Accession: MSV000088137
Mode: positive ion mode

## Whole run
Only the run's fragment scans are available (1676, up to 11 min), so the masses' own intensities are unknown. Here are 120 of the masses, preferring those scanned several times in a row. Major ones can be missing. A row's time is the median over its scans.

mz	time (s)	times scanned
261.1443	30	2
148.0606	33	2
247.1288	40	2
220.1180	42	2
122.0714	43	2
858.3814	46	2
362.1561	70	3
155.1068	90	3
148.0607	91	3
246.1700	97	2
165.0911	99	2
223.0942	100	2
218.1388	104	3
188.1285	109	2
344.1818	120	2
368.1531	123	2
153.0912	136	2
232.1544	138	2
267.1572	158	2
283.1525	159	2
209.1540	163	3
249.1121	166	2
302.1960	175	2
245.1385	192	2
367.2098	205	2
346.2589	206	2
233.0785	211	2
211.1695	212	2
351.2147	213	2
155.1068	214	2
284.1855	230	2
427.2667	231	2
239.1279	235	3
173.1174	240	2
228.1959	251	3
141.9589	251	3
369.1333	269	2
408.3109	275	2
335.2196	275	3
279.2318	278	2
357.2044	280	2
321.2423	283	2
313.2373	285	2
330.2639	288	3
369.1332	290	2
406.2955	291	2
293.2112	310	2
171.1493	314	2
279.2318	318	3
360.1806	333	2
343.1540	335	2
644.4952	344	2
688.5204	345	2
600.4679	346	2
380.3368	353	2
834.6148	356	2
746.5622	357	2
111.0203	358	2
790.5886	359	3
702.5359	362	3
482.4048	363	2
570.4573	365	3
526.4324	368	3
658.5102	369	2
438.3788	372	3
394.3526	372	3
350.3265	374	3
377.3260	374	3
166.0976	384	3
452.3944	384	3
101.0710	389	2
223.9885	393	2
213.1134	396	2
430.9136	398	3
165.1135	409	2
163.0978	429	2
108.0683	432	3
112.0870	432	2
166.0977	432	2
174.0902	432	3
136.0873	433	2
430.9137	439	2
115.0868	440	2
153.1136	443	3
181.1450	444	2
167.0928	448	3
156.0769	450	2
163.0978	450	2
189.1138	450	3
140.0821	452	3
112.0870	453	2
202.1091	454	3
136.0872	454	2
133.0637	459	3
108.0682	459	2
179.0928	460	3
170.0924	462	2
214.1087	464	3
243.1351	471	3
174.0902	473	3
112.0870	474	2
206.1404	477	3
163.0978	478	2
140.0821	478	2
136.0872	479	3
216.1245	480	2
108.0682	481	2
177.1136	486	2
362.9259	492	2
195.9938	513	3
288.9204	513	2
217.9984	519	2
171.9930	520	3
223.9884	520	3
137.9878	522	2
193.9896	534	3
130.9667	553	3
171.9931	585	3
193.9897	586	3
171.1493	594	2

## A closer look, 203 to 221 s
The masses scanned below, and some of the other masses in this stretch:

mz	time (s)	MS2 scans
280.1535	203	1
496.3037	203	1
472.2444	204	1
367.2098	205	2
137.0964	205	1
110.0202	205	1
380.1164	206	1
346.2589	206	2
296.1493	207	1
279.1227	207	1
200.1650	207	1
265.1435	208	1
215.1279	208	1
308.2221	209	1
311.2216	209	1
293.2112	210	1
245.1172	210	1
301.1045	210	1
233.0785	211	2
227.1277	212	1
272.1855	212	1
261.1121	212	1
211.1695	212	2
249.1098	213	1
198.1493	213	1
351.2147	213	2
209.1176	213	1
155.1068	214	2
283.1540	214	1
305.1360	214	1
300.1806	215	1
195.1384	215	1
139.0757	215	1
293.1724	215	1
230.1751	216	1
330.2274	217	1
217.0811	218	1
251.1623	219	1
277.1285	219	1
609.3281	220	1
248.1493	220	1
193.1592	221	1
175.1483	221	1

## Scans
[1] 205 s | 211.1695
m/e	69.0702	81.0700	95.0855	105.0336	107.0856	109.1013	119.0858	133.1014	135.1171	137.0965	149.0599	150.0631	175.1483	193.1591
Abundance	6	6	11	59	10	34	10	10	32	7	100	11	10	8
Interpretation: Ion C13H23O2+, likely [M+H]+ of C13H22O2; structure open.

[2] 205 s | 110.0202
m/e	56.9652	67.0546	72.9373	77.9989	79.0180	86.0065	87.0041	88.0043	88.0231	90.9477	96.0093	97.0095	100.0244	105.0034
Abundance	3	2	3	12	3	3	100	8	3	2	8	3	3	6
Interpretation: Reads as inorganic or metal-containing ion. A better scan would help confirm this. Confidence 0.89.

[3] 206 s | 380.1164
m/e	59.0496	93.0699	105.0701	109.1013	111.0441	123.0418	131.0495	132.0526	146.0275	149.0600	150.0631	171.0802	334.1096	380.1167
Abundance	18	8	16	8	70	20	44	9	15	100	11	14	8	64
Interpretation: Ion formula probably C18H22NO6S+. Confidence 0.76.
Peak formulas, by exact mass:
- 380.1167 C18H22NO6S+ (precursor)
- 171.0802 C12H11O+
- 149.0600 C9H9O2+
- 146.0275 C5H8NO2S+
- 131.0495 C9H7O+
- 111.0441 C6H7O2+
- 109.1013 C8H13+
- 105.0701 C8H9+
- 93.0699 C7H9+
- 59.0496 C3H7O+

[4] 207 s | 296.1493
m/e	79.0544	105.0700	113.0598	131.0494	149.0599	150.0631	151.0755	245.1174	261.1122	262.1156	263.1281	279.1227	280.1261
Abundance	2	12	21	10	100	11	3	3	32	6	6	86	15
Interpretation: Ion C15H22NO5+, likely [M+NH4]+ of C15H18O5; structure open. Confidence 0.99.
Possible structures for C15H18O5 [M+NH4]+ (probability):
- CC(CC(=O)CC(C)c1ccc(C(=O)O)cc1)C(=O)O (in silico) (0.12)
- none of these (0.88)
Peak formulas, by exact mass:
- 279.1227 C15H19O5+
- 261.1122 C15H17O4+
- 149.0599 C9H9O2+
- 131.0494 C9H7O+
- 113.0598 C6H9O2+
- 105.0700 C8H9+

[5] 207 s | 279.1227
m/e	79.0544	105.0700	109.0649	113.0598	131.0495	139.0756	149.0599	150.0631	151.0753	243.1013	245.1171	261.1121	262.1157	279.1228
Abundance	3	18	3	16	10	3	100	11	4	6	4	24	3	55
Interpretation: Comes out with scan 4, and the two masses fit one molecule, C15H18O5, as [M+NH4]+ there and [M+H]+ here. That would make the ion C15H19O5+.
Peak formulas, by exact mass:
- 279.1228 C15H19O5+ (precursor)
- 261.1121 C15H17O4+
- 243.1013 C15H15O3+
- 151.0753 C9H11O2+
- 149.0599 C9H9O2+
- 131.0495 C9H7O+
- 113.0598 C6H9O2+
- 105.0700 C8H9+

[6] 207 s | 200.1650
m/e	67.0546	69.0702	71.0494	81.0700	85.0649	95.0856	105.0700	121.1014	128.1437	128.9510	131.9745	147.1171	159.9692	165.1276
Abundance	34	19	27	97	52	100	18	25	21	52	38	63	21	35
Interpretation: Composition C11H22NO2+; not identified further. Confidence 0.96.
Peak formulas, by exact mass:
- 165.1276 C11H17O+
- 147.1171 C11H15+
- 121.1014 C9H13+
- 105.0700 C8H9+
- 95.0856 C7H11+
- 85.0649 C5H9O+
- 81.0700 C6H9+
- 71.0494 C4H7O+
- 69.0702 C5H9+
- 67.0546 C5H7+

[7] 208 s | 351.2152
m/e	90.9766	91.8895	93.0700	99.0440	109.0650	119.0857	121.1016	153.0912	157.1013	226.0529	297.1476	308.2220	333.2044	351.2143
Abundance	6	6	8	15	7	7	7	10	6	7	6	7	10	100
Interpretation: Losses from the precursor: H2O to 333.2044. Fragments with one fitting formula: 157.1013 C12H13+, 153.0912 C9H13O2+, 121.1016 C9H13+, 119.0857 C9H11+, 109.0650 C7H9O+, 99.0440 C5H7O2+, 93.0700 C7H9+. Tentative formulas, best first: C18H32NaO5+, score 0.13. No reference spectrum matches.

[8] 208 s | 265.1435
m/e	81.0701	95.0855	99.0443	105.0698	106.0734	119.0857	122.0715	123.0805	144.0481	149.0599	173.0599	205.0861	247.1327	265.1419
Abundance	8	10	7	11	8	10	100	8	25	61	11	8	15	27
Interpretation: Composition C15H21O4+; not identified further.

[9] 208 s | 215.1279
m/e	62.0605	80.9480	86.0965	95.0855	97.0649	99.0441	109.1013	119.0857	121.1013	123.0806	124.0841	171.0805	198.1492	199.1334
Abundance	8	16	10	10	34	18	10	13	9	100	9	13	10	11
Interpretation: Fragments with one fitting formula: 123.0806 C8H11O+, 121.1013 C9H13+, 109.1013 C8H13+, 99.0441 C5H7O2+, 97.0649 C6H9O+, 95.0855 C7H11+, 86.0965 C5H12N+, 62.0605 C2H8NO+. No formula scored well. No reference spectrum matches.

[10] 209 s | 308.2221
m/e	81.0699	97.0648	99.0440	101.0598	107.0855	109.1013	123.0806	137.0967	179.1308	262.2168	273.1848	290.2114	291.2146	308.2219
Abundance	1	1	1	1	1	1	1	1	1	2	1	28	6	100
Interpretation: Composition C18H30NO3+; not identified further. Confidence 1.00.
Peak formulas, by exact mass:
- 308.2219 C18H30NO3+ (precursor)
- 290.2114 C18H28NO2+
- 262.2168 C17H28NO+

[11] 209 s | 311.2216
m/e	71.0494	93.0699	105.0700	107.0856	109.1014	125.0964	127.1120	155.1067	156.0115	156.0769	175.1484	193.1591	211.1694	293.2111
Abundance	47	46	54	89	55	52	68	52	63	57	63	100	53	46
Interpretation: Composition C18H31O4+; not identified further. Confidence 1.00.
Peak formulas, by exact mass:
- 293.2111 C18H29O3+
- 211.1694 C13H23O2+
- 193.1591 C13H21O+
- 175.1484 C13H19+
- 155.1067 C9H15O2+
- 127.1120 C8H15O+
- 125.0964 C8H13O+
- 109.1014 C8H13+
- 107.0856 C8H11+
- 105.0700 C8H9+
- 93.0699 C7H9+
- 71.0494 C4H7O+

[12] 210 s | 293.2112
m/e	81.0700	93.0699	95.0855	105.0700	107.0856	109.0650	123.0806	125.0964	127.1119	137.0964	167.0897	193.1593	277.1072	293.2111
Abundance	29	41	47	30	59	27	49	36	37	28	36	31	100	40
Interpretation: Ion C18H29O3+, likely [M+H]+ of C18H28O3; structure open. Confidence 0.91.
Peak formulas, by exact mass:
- 293.2111 C18H29O3+ (precursor)
- 193.1593 C13H21O+
- 137.0964 C9H13O+
- 127.1119 C8H15O+
- 125.0964 C8H13O+
- 123.0806 C8H11O+
- 109.0650 C7H9O+
- 107.0856 C8H11+
- 105.0700 C8H9+
- 95.0855 C7H11+
- 93.0699 C7H9+
- 81.0700 C6H9+

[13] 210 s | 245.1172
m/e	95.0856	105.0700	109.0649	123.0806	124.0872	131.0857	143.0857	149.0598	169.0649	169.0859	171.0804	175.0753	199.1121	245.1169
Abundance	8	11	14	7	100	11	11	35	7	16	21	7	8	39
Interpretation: Composition C15H17O3+; not identified further. Confidence 0.98.
Possible structures for C15H18O4 [M+H-H2O]+ (probability):
- Austricine, CC1=CC(=O)C2=C(C)CC(O)C3C(C)C(=O)OC3C12 (0.10)
- none of these (0.90)
Peak formulas, by exact mass:
- 245.1169 C15H17O3+ (precursor)
- 199.1121 C14H15O+
- 175.0753 C11H11O2+
- 171.0804 C12H11O+
- 169.0859 C9H13O3+
- 169.0649 C12H9O+
- 149.0598 C9H9O2+
- 143.0857 C11H11+
- 131.0857 C10H11+
- 123.0806 C8H11O+
- 109.0649 C7H9O+
- 105.0700 C8H9+
- 95.0856 C7H11+

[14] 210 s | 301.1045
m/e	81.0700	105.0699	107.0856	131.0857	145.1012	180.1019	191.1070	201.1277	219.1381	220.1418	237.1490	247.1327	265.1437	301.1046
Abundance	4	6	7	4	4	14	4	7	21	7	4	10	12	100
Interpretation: Appears at about the same time as scan 4, and together they fit one molecule, C15H18O5, as [M+NH4]+ there and [M+Na]+ here. That would make the ion C15H18NaO5+.

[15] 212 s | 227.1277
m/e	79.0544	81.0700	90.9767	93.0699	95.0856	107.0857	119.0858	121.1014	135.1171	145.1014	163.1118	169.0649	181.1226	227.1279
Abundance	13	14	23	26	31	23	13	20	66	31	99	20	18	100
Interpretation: Ion C12H19O4+, likely [M+H]+ of C12H18O4; structure open. Confidence 0.91.
Peak formulas, by exact mass:
- 227.1279 C12H19O4+ (precursor)
- 181.1226 C11H17O2+
- 163.1118 C11H15O+
- 145.1014 C11H13+
- 135.1171 C10H15+
- 121.1014 C9H13+
- 119.0858 C9H11+
- 107.0857 C8H11+
- 95.0856 C7H11+
- 93.0699 C7H9+
- 81.0700 C6H9+
- 79.0544 C6H7+

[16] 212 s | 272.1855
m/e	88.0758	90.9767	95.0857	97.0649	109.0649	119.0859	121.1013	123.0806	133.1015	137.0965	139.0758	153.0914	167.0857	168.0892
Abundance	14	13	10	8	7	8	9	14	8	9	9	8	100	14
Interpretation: Ion formula probably C14H26NO4+. Some main peaks are unassigned, so the spectrum may be mixed.

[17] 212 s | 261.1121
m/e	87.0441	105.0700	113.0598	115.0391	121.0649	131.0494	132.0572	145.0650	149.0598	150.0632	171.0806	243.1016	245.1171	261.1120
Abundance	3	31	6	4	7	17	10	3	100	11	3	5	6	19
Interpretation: Composition C15H17O4+; not identified further. Confidence 1.00. Class: Prenol lipids.
Peak formulas, by exact mass:
- 261.1120 C15H17O4+ (precursor)
- 243.1016 C15H15O3+
- 149.0598 C9H9O2+
- 132.0572 C9H8O+•
- 131.0494 C9H7O+
- 121.0649 C8H9O+
- 113.0598 C6H9O2+
- 105.0700 C8H9+

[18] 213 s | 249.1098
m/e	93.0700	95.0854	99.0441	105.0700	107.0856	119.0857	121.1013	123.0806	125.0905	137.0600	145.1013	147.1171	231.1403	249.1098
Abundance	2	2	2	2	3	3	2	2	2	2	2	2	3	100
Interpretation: Appears at about the same time as scan 15, and the two masses fit one molecule, C12H18O4, as [M+H]+ there and [M+Na]+ here. So this ion is probably C12H18NaO4+.
Peak formulas, by exact mass:
- 249.1098 C12H18NaO4+ (precursor)
- 147.1171 C11H15+
- 145.1013 C11H13+
- 137.0600 C8H9O2+
- 123.0806 C8H11O+
- 121.1013 C9H13+
- 119.0857 C9H11+
- 107.0856 C8H11+
- 105.0700 C8H9+
- 99.0441 C5H7O2+
- 95.0854 C7H11+
- 93.0700 C7H9+

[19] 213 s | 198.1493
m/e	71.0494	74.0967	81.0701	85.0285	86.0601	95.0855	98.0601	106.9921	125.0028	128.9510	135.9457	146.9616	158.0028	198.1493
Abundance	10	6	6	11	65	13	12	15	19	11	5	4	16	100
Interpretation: Composition C11H20NO2+; not identified further. Confidence 0.99.
Peak formulas, by exact mass:
- 198.1493 C11H20NO2+ (precursor)
- 98.0601 C5H8NO+
- 95.0855 C7H11+
- 86.0601 C4H8NO+
- 85.0285 C4H5O2+
- 81.0701 C6H9+
- 74.0967 C4H12N+
- 71.0494 C4H7O+

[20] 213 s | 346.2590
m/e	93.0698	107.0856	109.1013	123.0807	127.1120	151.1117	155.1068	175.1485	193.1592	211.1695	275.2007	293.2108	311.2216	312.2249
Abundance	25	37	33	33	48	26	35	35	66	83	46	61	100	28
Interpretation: Ion C18H36NO5+, likely [M+NH4]+ of C18H32O5; structure open. Confidence 0.91.
Peak formulas, by exact mass:
- 311.2216 C18H31O4+
- 293.2108 C18H29O3+
- 275.2007 C18H27O2+
- 211.1695 C13H23O2+
- 175.1485 C13H19+
- 155.1068 C9H15O2+
- 151.1117 C10H15O+
- 127.1120 C8H15O+
- 123.0807 C8H11O+
- 109.1013 C8H13+
- 107.0856 C8H11+
- 93.0698 C7H9+

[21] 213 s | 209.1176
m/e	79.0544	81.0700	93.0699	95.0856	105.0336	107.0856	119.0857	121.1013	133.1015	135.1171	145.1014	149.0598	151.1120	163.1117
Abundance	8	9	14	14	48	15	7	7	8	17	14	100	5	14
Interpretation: Appears at about the same time as scan 15, and together they fit one molecule, C12H18O4, as [M+H]+ there and [M+H-H2O]+ here. That would make the ion C12H17O3+.
Peak formulas, by exact mass:
- 163.1117 C11H15O+
- 151.1120 C10H15O+
- 149.0598 C9H9O2+
- 145.1014 C11H13+
- 135.1171 C10H15+
- 133.1015 C10H13+
- 121.1013 C9H13+
- 119.0857 C9H11+
- 107.0856 C8H11+
- 105.0336 C7H5O+
- 95.0856 C7H11+
- 93.0699 C7H9+
- 81.0700 C6H9+
- 79.0544 C6H7+

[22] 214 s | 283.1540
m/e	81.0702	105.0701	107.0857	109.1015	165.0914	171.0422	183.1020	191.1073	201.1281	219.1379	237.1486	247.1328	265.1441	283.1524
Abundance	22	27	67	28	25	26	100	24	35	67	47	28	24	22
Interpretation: Ion C15H23O5+, likely [M+H]+ of C15H22O5; structure open. Confidence 1.00.
Possible structures for C15H22O5 [M+H]+ (probability):
- artemisinin, CC1CCC2C(C)C(=O)OC3OC4(C)CCC1C32OO4 (0.20)
- CC(C=CC1(O)C2(C)COC1(C)CC(O)C2)=CC(=O)O (0.05)
- none of these (0.75)
Peak formulas, by exact mass:
- 283.1524 C15H23O5+ (precursor)
- 265.1441 C15H21O4+
- 247.1328 C15H19O3+
- 237.1486 C14H21O3+
- 219.1379 C14H19O2+
- 201.1281 C14H17O+
- 191.1073 C12H15O2+
- 183.1020 C10H15O3+
- 165.0914 C10H13O2+
- 109.1015 C8H13+
- 107.0857 C8H11+
- 105.0701 C8H9+
- 81.0702 C6H9+

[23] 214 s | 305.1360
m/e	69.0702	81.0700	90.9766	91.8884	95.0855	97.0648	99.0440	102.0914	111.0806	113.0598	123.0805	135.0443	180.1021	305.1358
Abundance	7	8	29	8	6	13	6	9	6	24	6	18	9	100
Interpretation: Appears at about the same time as scan 22, and together they fit one molecule, C15H22O5, as [M+H]+ there and [M+Na]+ here. The ion is then C15H22NaO5+.
Possible structures for C15H22O5 [M+Na]+ (probability):
- Octyl gallate, CCCCCCCCOC(=O)c1cc(O)c(O)c(O)c1 (0.26)
- none of these (0.74)
Peak formulas, by exact mass:
- 305.1358 C15H22NaO5+ (precursor)
- 135.0443 C8H7O2+
- 123.0805 C8H11O+
- 113.0598 C6H9O2+
- 111.0806 C7H11O+
- 99.0440 C5H7O2+
- 97.0648 C6H9O+
- 95.0855 C7H11+
- 81.0700 C6H9+
- 69.0702 C5H9+

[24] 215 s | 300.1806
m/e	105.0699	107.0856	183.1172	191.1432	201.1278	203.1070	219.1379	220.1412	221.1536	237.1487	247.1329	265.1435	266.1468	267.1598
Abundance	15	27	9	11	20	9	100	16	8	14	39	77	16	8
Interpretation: Comes out with scan 22, and together they fit one molecule, C15H22O5, as [M+H]+ there and [M+NH4]+ here. So this ion is probably C15H26NO5+.
Peak formulas, by exact mass:
- 265.1435 C15H21O4+
- 247.1329 C15H19O3+
- 237.1487 C14H21O3+
- 221.1536 C14H21O2+
- 219.1379 C14H19O2+
- 203.1070 C13H15O2+
- 201.1278 C14H17O+
- 191.1432 C13H19O+
- 183.1172 C14H15+
- 107.0856 C8H11+
- 105.0699 C8H9+

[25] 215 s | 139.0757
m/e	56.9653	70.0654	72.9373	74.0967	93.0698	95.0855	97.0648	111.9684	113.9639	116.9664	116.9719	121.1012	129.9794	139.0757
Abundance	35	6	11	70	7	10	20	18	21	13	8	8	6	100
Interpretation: Composition C8H11O2+; not identified further. Possibly formed in the source.

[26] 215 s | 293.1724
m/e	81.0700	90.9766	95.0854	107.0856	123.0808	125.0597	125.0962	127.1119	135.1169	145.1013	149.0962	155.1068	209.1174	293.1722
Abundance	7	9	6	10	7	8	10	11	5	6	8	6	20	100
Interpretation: Ion formula probably C15H26NaO4+. The call may need more than this one scan. Confidence 0.76.
Peak formulas, by exact mass:
- 293.1722 C15H26NaO4+ (precursor)
- 209.1174 C12H17O3+
- 155.1068 C9H15O2+
- 149.0962 C10H13O+
- 145.1013 C11H13+
- 135.1169 C10H15+
- 127.1119 C8H15O+
- 125.0962 C8H13O+
- 125.0597 C7H9O2+
- 123.0808 C8H11O+
- 107.0856 C8H11+
- 95.0854 C7H11+
- 81.0700 C6H9+

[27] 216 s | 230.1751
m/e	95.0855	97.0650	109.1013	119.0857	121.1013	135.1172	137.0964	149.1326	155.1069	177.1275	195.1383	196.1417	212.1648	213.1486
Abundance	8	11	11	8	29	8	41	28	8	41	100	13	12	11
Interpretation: Ion C12H24NO3+, likely [M+NH4]+ of C12H20O3; structure open. Confidence 0.94. Class: Lactones.
Peak formulas, by exact mass:
- 213.1486 C12H21O3+
- 212.1648 C12H22NO2+
- 195.1383 C12H19O2+
- 177.1275 C12H17O+
- 155.1069 C9H15O2+
- 149.1326 C11H17+
- 137.0964 C9H13O+
- 135.1172 C10H15+
- 121.1013 C9H13+
- 119.0857 C9H11+
- 109.1013 C8H13+
- 97.0650 C6H9O+
- 95.0855 C7H11+

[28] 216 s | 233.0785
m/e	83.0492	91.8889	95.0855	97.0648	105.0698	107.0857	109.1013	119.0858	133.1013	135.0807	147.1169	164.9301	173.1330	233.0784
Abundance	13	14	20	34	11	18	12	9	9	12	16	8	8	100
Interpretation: Ion C11H14NaO4+, likely [M+Na]+ of C11H14O4; structure open. A better scan would help confirm this. Confidence 0.75.
Possible structures for C11H14O4 [M+Na]+ (probability):
- COc1ccc(CCC(=O)O)cc1OC (0.12)
- none of these (0.88)
Peak formulas, by exact mass:
- 233.0784 C11H14NaO4+ (precursor)
- 135.0807 C9H11O+
- 119.0858 C9H11+
- 109.1013 C8H13+
- 107.0857 C8H11+
- 105.0698 C8H9+
- 97.0648 C6H9O+
- 95.0855 C7H11+
- 83.0492 C5H7O+

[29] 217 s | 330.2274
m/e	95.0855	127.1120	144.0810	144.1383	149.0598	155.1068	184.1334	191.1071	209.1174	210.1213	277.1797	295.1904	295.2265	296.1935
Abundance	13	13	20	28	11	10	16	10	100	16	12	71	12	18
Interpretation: Composition C17H32NO5+; not identified further. Confidence 0.96.
Peak formulas, by exact mass:
- 295.1904 C17H27O4+
- 277.1797 C17H25O3+
- 184.1334 C10H18NO2+
- 155.1068 C9H15O2+
- 149.0598 C9H9O2+
- 127.1120 C8H15O+
- 95.0855 C7H11+

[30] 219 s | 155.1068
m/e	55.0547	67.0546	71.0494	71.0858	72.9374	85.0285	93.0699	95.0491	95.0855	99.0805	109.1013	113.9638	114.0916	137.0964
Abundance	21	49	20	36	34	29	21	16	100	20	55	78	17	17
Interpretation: Composition C9H15O2+; not identified further. Confidence 1.00.
Possible structures (probability):
- 5-pentyl-3H-furan-2-one, CCCCCC1=CCC(=O)O1 as [M+H]+ (0.10)
- 4-oxononanoic acid, CCCCCC(=O)CCC(=O)O as [M+H-H2O]+ (0.06)
- none of these (0.84)
Peak formulas, by exact mass:
- 137.0964 C9H13O+
- 109.1013 C8H13+
- 99.0805 C6H11O+
- 95.0855 C7H11+
- 95.0491 C6H7O+
- 93.0699 C7H9+
- 85.0285 C4H5O2+
- 71.0858 C5H11+
- 71.0494 C4H7O+
- 67.0546 C5H7+
- 55.0547 C4H7+

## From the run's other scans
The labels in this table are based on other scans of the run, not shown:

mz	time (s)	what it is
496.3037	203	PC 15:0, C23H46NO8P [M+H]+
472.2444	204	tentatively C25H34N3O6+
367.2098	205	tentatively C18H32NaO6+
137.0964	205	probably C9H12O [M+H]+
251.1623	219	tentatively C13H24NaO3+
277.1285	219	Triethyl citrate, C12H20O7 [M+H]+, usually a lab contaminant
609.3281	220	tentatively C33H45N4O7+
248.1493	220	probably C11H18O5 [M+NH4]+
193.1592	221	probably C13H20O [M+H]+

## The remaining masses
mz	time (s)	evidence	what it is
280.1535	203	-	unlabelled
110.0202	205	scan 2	probably an inorganic or metal-containing ion
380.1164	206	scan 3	tentatively C18H22NO6S+
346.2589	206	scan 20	probably C18H32O5 [M+NH4]+
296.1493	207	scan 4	probably C15H18O5 [M+NH4]+
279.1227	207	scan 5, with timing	probably [M+H]+ of the molecule that gives 296.1493 (C15H18O5)
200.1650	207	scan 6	C11H22NO2+
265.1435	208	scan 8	probably C15H21O4+
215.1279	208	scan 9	unlabelled
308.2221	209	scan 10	C18H30NO3+
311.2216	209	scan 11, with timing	probably [M+H-H2O]+ of the molecule that gives 346.2589 (C18H32O5)
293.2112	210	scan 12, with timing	probably [M+H-2H2O]+ of the molecule that gives 346.2589 (C18H32O5)
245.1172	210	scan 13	C15H17O3+
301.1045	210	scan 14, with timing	probably [M+Na]+ of the molecule that gives 296.1493 (C15H18O5)
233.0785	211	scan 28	probably C11H14O4 [M+Na]+
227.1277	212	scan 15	probably C12H18O4 [M+H]+
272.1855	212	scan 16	tentatively C14H26NO4+ (the spectrum may be mixed)
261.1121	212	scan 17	C15H17O4+
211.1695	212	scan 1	probably C13H22O2 [M+H]+
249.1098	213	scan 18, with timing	probably [M+Na]+ of the molecule that gives 227.1277 (C12H18O4)
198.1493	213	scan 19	C11H20NO2+
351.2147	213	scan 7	unlabelled
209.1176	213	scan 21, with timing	probably [M+H-H2O]+ of the molecule that gives 227.1277 (C12H18O4)
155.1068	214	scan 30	C9H15O2+
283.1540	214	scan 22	probably C15H22O5 [M+H]+
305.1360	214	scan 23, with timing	probably [M+Na]+ of the molecule that gives 283.1540 (C15H22O5)
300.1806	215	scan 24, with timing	probably [M+NH4]+ of the molecule that gives 283.1540 (C15H22O5)
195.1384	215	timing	probably [M+H-H2O]+ of the molecule that gives 230.1751 (C12H20O3)
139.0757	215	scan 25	probably C8H11O2+
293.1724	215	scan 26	tentatively C15H26NaO4+
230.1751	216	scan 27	probably C12H20O3 [M+NH4]+
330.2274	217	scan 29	C17H32NO5+
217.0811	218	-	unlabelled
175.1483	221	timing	probably [M+H-H2O]+ of the molecule that gives 193.1592 (C13H20O)

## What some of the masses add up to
- At 206 s, 3 masses probably come from one molecule, C18H32O5: 346.2589 [M+NH4]+, 311.2216 [M+H-H2O]+ and 293.2112 [M+H-2H2O]+.
- At 207 s, 3 masses probably come from one molecule, C15H18O5: 296.1493 [M+NH4]+, 279.1227 [M+H]+ and 301.1045 [M+Na]+.
- At 212 s, 3 masses probably come from one molecule, C12H18O4: 227.1277 [M+H]+, 249.1098 [M+Na]+ and 209.1176 [M+H-H2O]+.
- At 214 s, 3 masses probably come from one molecule, C15H22O5: 283.1540 [M+H]+, 305.1360 [M+Na]+ and 300.1806 [M+NH4]+.
- At 216 s, 2 masses probably come from one molecule, C12H20O3: 230.1751 [M+NH4]+ and 195.1384 [M+H-H2O]+.
- At 221 s, 2 masses probably come from one molecule, C13H20O: 193.1592 [M+H]+ and 175.1483 [M+H-H2O]+.